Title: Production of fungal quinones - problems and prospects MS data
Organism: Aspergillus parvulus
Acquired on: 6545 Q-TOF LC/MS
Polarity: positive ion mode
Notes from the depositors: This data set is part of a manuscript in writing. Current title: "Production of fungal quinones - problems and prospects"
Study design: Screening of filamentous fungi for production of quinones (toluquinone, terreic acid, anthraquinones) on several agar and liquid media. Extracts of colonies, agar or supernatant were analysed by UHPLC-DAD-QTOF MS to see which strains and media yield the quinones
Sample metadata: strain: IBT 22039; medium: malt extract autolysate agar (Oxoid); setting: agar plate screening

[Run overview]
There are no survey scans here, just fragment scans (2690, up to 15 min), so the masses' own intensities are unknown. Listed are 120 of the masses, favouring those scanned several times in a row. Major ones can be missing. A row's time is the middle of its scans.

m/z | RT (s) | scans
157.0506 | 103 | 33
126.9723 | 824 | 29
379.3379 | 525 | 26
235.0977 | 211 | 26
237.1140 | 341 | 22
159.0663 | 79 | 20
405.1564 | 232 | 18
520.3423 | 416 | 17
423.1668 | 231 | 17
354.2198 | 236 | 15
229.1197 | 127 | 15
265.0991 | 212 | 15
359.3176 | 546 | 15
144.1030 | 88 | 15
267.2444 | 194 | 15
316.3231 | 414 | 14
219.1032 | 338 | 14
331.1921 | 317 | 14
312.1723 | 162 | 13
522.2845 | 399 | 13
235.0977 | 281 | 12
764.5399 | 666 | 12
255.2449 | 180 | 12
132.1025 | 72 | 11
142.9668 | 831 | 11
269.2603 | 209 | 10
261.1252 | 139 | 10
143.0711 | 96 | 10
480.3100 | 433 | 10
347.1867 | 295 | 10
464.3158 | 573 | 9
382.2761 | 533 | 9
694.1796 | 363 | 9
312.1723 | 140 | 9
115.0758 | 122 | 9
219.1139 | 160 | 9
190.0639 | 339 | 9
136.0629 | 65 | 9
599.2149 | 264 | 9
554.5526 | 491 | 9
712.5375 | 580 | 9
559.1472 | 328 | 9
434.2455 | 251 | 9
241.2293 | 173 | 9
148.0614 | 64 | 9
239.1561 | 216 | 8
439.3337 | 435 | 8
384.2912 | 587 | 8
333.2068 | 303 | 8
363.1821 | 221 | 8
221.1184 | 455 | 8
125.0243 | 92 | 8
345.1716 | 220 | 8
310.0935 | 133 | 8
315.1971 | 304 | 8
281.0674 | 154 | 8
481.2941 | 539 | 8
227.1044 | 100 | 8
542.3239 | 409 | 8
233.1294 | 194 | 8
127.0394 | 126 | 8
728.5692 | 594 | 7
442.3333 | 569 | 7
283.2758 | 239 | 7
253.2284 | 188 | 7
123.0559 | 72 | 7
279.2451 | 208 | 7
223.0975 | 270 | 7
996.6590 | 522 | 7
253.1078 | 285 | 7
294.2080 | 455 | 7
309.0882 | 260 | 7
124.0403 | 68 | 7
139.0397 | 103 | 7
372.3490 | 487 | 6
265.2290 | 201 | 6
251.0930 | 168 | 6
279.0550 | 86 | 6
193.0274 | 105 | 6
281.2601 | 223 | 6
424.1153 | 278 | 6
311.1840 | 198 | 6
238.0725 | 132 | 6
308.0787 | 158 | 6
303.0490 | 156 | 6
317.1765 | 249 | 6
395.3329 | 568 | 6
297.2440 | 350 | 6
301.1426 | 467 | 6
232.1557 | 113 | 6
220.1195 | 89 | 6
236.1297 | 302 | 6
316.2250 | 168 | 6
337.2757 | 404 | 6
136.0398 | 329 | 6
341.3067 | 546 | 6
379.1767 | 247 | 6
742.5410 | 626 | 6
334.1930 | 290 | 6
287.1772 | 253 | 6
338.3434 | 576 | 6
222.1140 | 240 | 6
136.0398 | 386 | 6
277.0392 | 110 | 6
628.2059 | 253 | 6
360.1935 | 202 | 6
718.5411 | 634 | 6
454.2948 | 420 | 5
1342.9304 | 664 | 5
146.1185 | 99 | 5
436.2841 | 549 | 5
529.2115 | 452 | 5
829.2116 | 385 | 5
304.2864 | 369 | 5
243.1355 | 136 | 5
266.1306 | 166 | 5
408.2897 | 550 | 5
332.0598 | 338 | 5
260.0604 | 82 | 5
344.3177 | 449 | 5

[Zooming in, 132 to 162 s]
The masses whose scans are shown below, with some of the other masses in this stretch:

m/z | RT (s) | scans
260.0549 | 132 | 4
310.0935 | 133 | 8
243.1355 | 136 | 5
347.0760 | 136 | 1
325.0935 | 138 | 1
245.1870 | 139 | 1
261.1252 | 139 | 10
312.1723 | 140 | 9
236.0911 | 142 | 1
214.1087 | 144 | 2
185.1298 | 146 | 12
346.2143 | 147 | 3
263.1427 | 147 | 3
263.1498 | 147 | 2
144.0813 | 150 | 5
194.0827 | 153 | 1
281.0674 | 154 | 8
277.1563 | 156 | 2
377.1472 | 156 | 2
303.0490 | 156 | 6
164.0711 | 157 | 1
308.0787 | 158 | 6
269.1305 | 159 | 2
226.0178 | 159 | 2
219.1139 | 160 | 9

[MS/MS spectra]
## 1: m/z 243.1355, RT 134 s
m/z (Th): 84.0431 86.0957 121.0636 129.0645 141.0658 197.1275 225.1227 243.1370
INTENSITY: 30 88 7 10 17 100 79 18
C11H19N2O4+; most likely C11H18N2O4 as [M+H]+. No structure assigned. Confidence 0.83.
Possible structures for C11H18N2O4 [M+H]+ (probability): 3-(5-butan-2-yl-3,6-dioxopiperazin-2-yl)propanoic acid, CCC(C)C1NC(=O)C(CCC(=O)O)NC1=O (0.07) | PyroglutamylIsoleucine, CCC(C)C(NC(=O)C1CCC(=O)N1)C(=O)O (0.06) | Pyroglutamylleucine, CC(C)CC(NC(=O)C1CCC(=O)N1)C(=O)O (0.05) | something else (0.82)
Assigned peaks: 84.0431 = C4H6NO+ | 86.0957 = C5H12N+ | 121.0636 = C8H9O+ | 129.0645 = C5H9N2O2+ | 141.0658 = C6H9N2O2+ | 197.1275 = C10H17N2O2+ loss of CH2O2 | 225.1227 = C11H17N2O3+ loss of H2O

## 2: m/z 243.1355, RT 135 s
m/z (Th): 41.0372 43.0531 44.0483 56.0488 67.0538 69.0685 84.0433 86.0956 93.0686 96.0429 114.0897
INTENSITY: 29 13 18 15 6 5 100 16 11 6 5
C11H19N2O4+; most likely C11H18N2O4 as [M+H]+. No structure assigned. Confidence 0.71.
Possible structures (probability): Pyroglutamylleucine, CC(C)CC(NC(=O)C1CCC(=O)N1)C(=O)O as [M+H]+ (0.16) | CC(C)CC1NC(=O)C(CCC(=O)O)NC1=O as [M+H]+ (0.04) | Glu-Leu, CC(C)CC(NC(=O)C(N)CCC(=O)O)C(=O)O as [M+H-H2O]+ (0.03) | something else (0.77)
Assigned peaks: 43.0531 = C3H7+ | 44.0483 = C2H6N+ | 56.0488 = C3H6N+ | 67.0538 = C5H7+ | 69.0685 = C5H9+ | 84.0433 = C4H6NO+ | 86.0956 = C5H12N+ | 93.0686 = C7H9+ | 96.0429 = C5H6NO+ | 114.0897 = C6H12NO+

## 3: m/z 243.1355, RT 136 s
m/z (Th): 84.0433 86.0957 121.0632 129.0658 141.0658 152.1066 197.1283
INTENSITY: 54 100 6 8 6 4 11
Ion formula C11H19N2O4+; adduct and structure open. Confidence 1.00.
Assigned peaks: 84.0433 = C4H6NO+ | 86.0957 = C5H12N+ | 121.0632 = C8H9O+ | 129.0658 = C5H9N2O2+ | 141.0658 = C6H9N2O2+ | 152.1066 = C9H14NO+ loss of C2H5NO3 | 197.1283 = C10H17N2O2+ loss of CH2O2

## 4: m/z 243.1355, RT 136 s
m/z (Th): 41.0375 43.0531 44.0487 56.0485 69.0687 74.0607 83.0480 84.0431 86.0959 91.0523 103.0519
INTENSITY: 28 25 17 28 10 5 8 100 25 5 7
C11H19N2O4+; most likely C11H18N2O4 as [M+H]+. No structure assigned. Confidence 0.71.
Possible structures (probability): Pyroglutamylleucine, CC(C)CC(NC(=O)C1CCC(=O)N1)C(=O)O as [M+H]+ (0.16) | CC(C)CC1NC(=O)C(CCC(=O)O)NC1=O as [M+H]+ (0.04) | Glu-Leu, CC(C)CC(NC(=O)C(N)CCC(=O)O)C(=O)O as [M+H-H2O]+ (0.03) | something else (0.77)
Assigned peaks: 41.0375 = C3H5+ | 43.0531 = C3H7+ | 44.0487 = C2H6N+ | 56.0485 = C3H6N+ | 69.0687 = C5H9+ | 83.0480 = C5H7O+ | 84.0431 = C4H6NO+ | 86.0959 = C5H12N+

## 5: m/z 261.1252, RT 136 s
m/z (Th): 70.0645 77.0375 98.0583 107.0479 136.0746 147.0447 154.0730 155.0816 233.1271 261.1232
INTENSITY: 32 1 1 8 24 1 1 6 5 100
cyclo(tyrosyl-prolyl), C14H16N2O3, [M+H]+, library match (level 2). SMILES C1(O)=NC(Cc2ccc(O)cc2)C(=O)N2CCCC12.
Assigned peaks: 70.0645 = C4H8N+ pyrrolinium (proline/pyrrolidine immonium) | 107.0479 = C7H7O+ hydroxybenzyl | 136.0746 = C8H10NO+ tyrosine immonium | 233.1271 = C13H17N2O2+ loss of CO | 261.1232 = precursor

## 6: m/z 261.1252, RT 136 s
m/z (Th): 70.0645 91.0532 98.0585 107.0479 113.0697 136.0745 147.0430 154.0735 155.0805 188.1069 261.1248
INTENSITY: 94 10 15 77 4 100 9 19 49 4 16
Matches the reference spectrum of cyclo(tyrosyl-prolyl). Formula C14H16N2O3, ion [M+H]+, structure O=C1C(Cc2ccc(O)cc2)N=C(O)C2CCCN12.
Assigned peaks: 70.0645 = C4H8N+ pyrrolinium (proline/pyrrolidine immonium) | 98.0585 = C5H8NO+ | 107.0479 = C7H7O+ hydroxybenzyl | 113.0697 = C5H9N2O+ | 136.0745 = C8H10NO+ tyrosine immonium | 147.0430 = C9H7O2+ | 154.0735 = C7H10N2O2+• | 155.0805 = C7H11N2O2+ | 188.1069 = C12H14NO+ loss of C2H3NO2

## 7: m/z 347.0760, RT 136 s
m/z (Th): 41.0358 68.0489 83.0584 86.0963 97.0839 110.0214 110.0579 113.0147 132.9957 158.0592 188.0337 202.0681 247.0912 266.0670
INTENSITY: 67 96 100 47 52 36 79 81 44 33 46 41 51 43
Fragments with one fitting formula: 86.0963 C5H12N+, 68.0489 C4H6N+.

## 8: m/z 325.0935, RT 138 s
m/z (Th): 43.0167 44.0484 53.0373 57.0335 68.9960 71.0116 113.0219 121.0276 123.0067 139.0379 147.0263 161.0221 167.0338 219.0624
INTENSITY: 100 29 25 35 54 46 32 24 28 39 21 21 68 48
Ion formula probably C15H17O8+. Confidence 0.71.
Assigned peaks: 43.0167 = C2H3O+ | 53.0373 = C4H5+ | 57.0335 = C3H5O+ | 68.9960 = C3HO2+ | 71.0116 = C3H3O2+ | 113.0219 = C5H5O3+ | 121.0276 = C7H5O2+ | 139.0379 = C7H7O3+ | 161.0221 = C9H5O3+ | 167.0338 = C8H7O4+ | 219.0624 = C12H11O4+

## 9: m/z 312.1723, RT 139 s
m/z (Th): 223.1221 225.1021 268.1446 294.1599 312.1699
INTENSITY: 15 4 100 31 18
Ion formula C18H22N3O2+; adduct and structure open.

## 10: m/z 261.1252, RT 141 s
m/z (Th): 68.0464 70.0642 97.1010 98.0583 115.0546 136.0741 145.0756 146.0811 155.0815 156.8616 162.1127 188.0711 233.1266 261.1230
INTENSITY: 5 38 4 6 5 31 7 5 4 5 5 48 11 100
Ion formula C14H17N2O3+; adduct and structure open. Confidence 1.00. Likely class: Carboxylic acids and derivatives.
Assigned peaks: 70.0642 = C4H8N+ | 97.1010 = C7H13+ | 98.0583 = C5H8NO+ | 136.0741 = C8H10NO+ | 145.0756 = C9H9N2+ | 146.0811 = C6H12NO3+ | 155.0815 = C7H11N2O2+ | 233.1266 = C13H17N2O2+ loss of CO | 261.1230 = precursor

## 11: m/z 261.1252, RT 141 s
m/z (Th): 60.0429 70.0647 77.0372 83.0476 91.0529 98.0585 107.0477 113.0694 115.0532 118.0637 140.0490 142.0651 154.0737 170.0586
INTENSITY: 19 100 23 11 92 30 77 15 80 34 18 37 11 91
Likely cyclo(tyrosyl-prolyl), O=C1NC(Cc2ccc(O)cc2)C(=O)N2CCCC12 or a close isomer (C14H16N2O3, [M+H]+). Confidence 0.78. Likely class: Carboxylic acids and derivatives.
Assigned peaks: 70.0647 = C4H8N+ | 77.0372 = C6H5+ | 83.0476 = C5H7O+ | 91.0529 = C7H7+ | 98.0585 = C5H8NO+ | 107.0477 = C7H7O+ | 113.0694 = C5H9N2O+ | 115.0532 = C9H7+ | 118.0637 = C8H8N+ | 140.0490 = C10H6N+ | 142.0651 = C10H8N+ | 154.0737 = C7H10N2O2+• | 170.0586 = C11H8NO+ loss of C3H9NO2

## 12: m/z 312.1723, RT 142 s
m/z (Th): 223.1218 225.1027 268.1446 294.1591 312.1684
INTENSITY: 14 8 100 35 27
Ion formula C18H22N3O2+; adduct and structure open.

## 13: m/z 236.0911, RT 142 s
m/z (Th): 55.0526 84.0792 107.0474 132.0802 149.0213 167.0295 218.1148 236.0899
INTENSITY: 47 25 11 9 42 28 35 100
Precursor loses C5H7NO3 to 107.0474. Fragments with one fitting formula: 132.0802 C9H10N+, 84.0792 C5H10N+.

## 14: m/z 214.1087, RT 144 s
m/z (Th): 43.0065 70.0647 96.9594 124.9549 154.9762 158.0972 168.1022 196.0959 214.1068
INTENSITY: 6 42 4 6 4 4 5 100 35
C10H16NO4+; most likely C10H15NO4 as [M+H]+. No structure assigned. A better scan would help confirm this. Confidence 0.85.
Assigned peaks: 70.0647 = C4H8N+ | 196.0959 = C10H14NO3+ loss of H2O | 214.1068 = precursor

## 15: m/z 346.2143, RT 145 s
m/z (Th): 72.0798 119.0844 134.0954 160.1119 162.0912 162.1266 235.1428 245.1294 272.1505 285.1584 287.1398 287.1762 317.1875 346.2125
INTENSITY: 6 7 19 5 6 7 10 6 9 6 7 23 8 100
Fragments with one fitting formula: 162.1266 C11H16N+, 160.1119 C11H14N+, 134.0954 C9H12N+, 119.0844 C9H11+, 72.0798 C4H10N+.

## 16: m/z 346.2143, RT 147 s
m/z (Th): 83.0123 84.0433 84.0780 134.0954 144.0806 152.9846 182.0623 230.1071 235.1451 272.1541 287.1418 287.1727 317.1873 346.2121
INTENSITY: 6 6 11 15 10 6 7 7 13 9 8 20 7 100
Fragments with one fitting formula: 144.0806 C10H10N+, 134.0954 C9H12N+, 84.0433 C4H6NO+, 83.0123 C4H3O2+. Formula candidates: C19H28N3O3+ 0.12.

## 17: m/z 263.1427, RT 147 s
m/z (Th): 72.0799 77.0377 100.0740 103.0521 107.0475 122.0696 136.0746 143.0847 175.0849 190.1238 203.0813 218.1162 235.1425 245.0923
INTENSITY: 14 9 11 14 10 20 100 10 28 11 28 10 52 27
Fragments with one fitting formula: 143.0847 C11H11+, 77.0377 C6H5+, 72.0799 C4H10N+.

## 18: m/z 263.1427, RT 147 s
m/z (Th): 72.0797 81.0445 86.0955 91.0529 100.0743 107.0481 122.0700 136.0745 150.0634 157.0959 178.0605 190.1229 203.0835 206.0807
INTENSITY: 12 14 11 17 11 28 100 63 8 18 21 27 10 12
Fragments with one fitting formula: 91.0529 C7H7+, 86.0955 C5H12N+, 72.0797 C4H10N+.

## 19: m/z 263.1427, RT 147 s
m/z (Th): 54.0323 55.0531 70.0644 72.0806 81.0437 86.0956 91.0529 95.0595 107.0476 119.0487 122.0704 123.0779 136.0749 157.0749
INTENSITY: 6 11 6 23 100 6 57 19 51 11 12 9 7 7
Fragments with one fitting formula: 91.0529 C7H7+, 86.0956 C5H12N+, 72.0806 C4H10N+, 70.0644 C4H8N+, 55.0531 C4H7+. Formula candidates: C11H23N2O3S+ 0.08.

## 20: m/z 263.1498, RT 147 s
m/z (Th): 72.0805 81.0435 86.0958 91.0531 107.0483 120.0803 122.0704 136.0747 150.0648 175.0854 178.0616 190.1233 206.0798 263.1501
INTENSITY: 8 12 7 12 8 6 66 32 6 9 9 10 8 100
Fragments with one fitting formula: 120.0803 C8H10N+, 91.0531 C7H7+, 86.0958 C5H12N+, 81.0435 C4H5N2+, 72.0805 C4H10N+.

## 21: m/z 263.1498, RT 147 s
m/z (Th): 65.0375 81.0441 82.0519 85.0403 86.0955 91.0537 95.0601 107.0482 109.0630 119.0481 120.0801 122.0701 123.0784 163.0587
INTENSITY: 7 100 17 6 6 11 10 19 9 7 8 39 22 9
Fragments with one fitting formula: 122.0701 C6H8N3+, 120.0801 C8H10N+, 95.0601 C5H7N2+, 91.0537 C7H7+, 86.0955 C5H12N+, 81.0441 C4H5N2+, 65.0375 C5H5+.

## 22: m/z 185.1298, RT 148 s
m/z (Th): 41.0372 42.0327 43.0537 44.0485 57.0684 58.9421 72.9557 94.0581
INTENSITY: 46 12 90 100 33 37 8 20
C9H17N2O2+; most likely C9H16N2O2 as [M+H]+. No structure assigned. A better scan would help confirm this. Confidence 0.87.
Possible structures for C9H16N2O2 [M+H]+ (probability): 3-methyl-6-(2-methylpropyl)piperazine-2,5-dione, CC(C)CC1NC(=O)C(C)NC1=O (0.39) | something else (0.61)
Assigned peaks: 42.0327 = C2H4N+ | 43.0537 = C3H7+ | 44.0485 = C2H6N+

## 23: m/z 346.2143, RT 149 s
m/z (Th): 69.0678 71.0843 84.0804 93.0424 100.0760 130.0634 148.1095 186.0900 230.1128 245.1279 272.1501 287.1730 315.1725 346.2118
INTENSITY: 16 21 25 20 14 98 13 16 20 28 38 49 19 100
Fragments with one fitting formula: 100.0760 C5H10NO+, 84.0804 C5H10N+, 71.0843 C5H11+. Formula candidates: C19H28N3O3+ 0.38.

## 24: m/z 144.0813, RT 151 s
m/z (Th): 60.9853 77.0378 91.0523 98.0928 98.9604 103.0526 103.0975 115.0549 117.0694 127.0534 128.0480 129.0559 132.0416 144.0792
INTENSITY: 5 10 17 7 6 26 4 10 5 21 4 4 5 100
Ion formula C10H10N+; adduct and structure open. A better scan would help confirm this.

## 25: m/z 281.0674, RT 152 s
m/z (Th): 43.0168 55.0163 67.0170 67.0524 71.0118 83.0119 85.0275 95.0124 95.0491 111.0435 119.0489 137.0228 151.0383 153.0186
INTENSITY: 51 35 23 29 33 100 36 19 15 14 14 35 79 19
C13H13O7+; most likely C13H12O7 as [M+H]+. No structure assigned. Confidence 0.87.
Assigned peaks: 43.0168 = C2H3O+ | 67.0170 = C4H3O+ | 71.0118 = C3H3O2+ | 83.0119 = C4H3O2+ | 85.0275 = C4H5O2+ | 95.0124 = C5H3O2+ | 95.0491 = C6H7O+ | 111.0435 = C6H7O2+ | 119.0489 = C8H7O+ | 137.0228 = C7H5O3+ | 151.0383 = C8H7O3+

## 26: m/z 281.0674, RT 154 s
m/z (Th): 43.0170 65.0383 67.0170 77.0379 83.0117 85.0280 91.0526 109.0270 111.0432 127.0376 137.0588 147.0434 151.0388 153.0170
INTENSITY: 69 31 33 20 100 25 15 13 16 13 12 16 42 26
C13H13O7+; most likely C13H12O7 as [M+H]+. No structure assigned. Confidence 0.87.
Assigned peaks: 43.0170 = C2H3O+ | 65.0383 = C5H5+ | 67.0170 = C4H3O+ | 77.0379 = C6H5+ | 83.0117 = C4H3O2+ | 85.0280 = C4H5O2+ | 91.0526 = C7H7+ | 109.0270 = C6H5O2+ | 111.0432 = C6H7O2+ | 127.0376 = C6H7O3+ | 137.0588 = C8H9O2+ | 147.0434 = C9H7O2+ | 151.0388 = C8H7O3+ | 153.0170 = C7H5O4+

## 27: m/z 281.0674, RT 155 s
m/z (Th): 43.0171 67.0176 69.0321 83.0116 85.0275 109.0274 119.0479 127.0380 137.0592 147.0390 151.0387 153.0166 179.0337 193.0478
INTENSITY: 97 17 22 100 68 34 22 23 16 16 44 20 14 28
C13H13O7+; most likely C13H12O7 as [M+H]+. No structure assigned. Confidence 0.87.
Assigned peaks: 43.0171 = C2H3O+ | 67.0176 = C4H3O+ | 69.0321 = C4H5O+ | 83.0116 = C4H3O2+ | 85.0275 = C4H5O2+ | 109.0274 = C6H5O2+ | 119.0479 = C8H7O+ | 127.0380 = C6H7O3+ | 137.0592 = C8H9O2+ | 151.0387 = C8H7O3+ | 153.0166 = C7H5O4+ | 179.0337 = C9H7O4+ | 193.0478 = C10H9O4+ loss of C3H4O3

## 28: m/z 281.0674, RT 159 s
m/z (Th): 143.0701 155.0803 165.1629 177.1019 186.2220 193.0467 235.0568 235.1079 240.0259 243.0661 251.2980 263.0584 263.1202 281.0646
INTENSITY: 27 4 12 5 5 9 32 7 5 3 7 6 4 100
Ion formula probably C13H13O7+.

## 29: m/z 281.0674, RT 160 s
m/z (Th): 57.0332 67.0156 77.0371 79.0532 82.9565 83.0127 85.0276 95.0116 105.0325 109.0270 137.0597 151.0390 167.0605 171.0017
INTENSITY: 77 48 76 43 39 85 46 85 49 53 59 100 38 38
Ion formula probably C13H13O7+. Confidence 0.58.
Assigned peaks: 57.0332 = C3H5O+ | 77.0371 = C6H5+ | 79.0532 = C6H7+ | 83.0127 = C4H3O2+ | 85.0276 = C4H5O2+ | 95.0116 = C5H3O2+ | 105.0325 = C7H5O+ | 109.0270 = C6H5O2+ | 137.0597 = C8H9O2+ | 151.0390 = C8H7O3+

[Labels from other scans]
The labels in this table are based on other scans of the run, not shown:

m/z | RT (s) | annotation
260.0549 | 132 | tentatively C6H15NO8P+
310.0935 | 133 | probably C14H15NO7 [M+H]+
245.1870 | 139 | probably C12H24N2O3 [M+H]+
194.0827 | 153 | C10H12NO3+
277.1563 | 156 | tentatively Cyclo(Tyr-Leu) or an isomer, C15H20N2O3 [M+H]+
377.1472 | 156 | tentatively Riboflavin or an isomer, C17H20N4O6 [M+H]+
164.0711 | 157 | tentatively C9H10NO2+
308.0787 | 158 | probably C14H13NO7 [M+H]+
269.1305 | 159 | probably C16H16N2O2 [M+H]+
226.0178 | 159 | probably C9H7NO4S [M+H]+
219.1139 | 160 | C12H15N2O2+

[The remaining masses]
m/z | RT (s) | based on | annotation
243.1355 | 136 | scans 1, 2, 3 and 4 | probably C11H18N2O4 [M+H]+
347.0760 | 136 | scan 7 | not assigned
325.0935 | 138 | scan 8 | tentatively C15H17O8+
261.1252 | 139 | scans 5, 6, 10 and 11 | putatively cyclo(tyrosyl-prolyl), C14H16N2O3 [M+H]+
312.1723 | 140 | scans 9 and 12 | probably C18H22N3O2+
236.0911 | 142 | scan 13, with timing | probably [M+Na]+ of the molecule that gives 214.1087 (C10H15NO4)
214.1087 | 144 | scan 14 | probably C10H15NO4 [M+H]+
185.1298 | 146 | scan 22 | probably C9H16N2O2 [M+H]+
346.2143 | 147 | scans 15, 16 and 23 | not assigned
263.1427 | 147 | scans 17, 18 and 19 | not assigned
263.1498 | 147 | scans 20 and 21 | not assigned
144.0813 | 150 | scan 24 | probably C10H10N+
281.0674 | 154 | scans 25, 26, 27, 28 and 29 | probably C13H12O7 [M+H]+
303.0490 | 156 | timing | probably [M+Na]+ of the molecule that gives 281.0674 (C13H12O7)

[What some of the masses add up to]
- At 144 s, 2 masses probably come from one molecule, C10H15NO4: 214.1087 [M+H]+ and 236.0911 [M+Na]+.
- At 154 s, 2 masses probably come from one molecule, C13H12O7: 281.0674 [M+H]+ and 303.0490 [M+Na]+.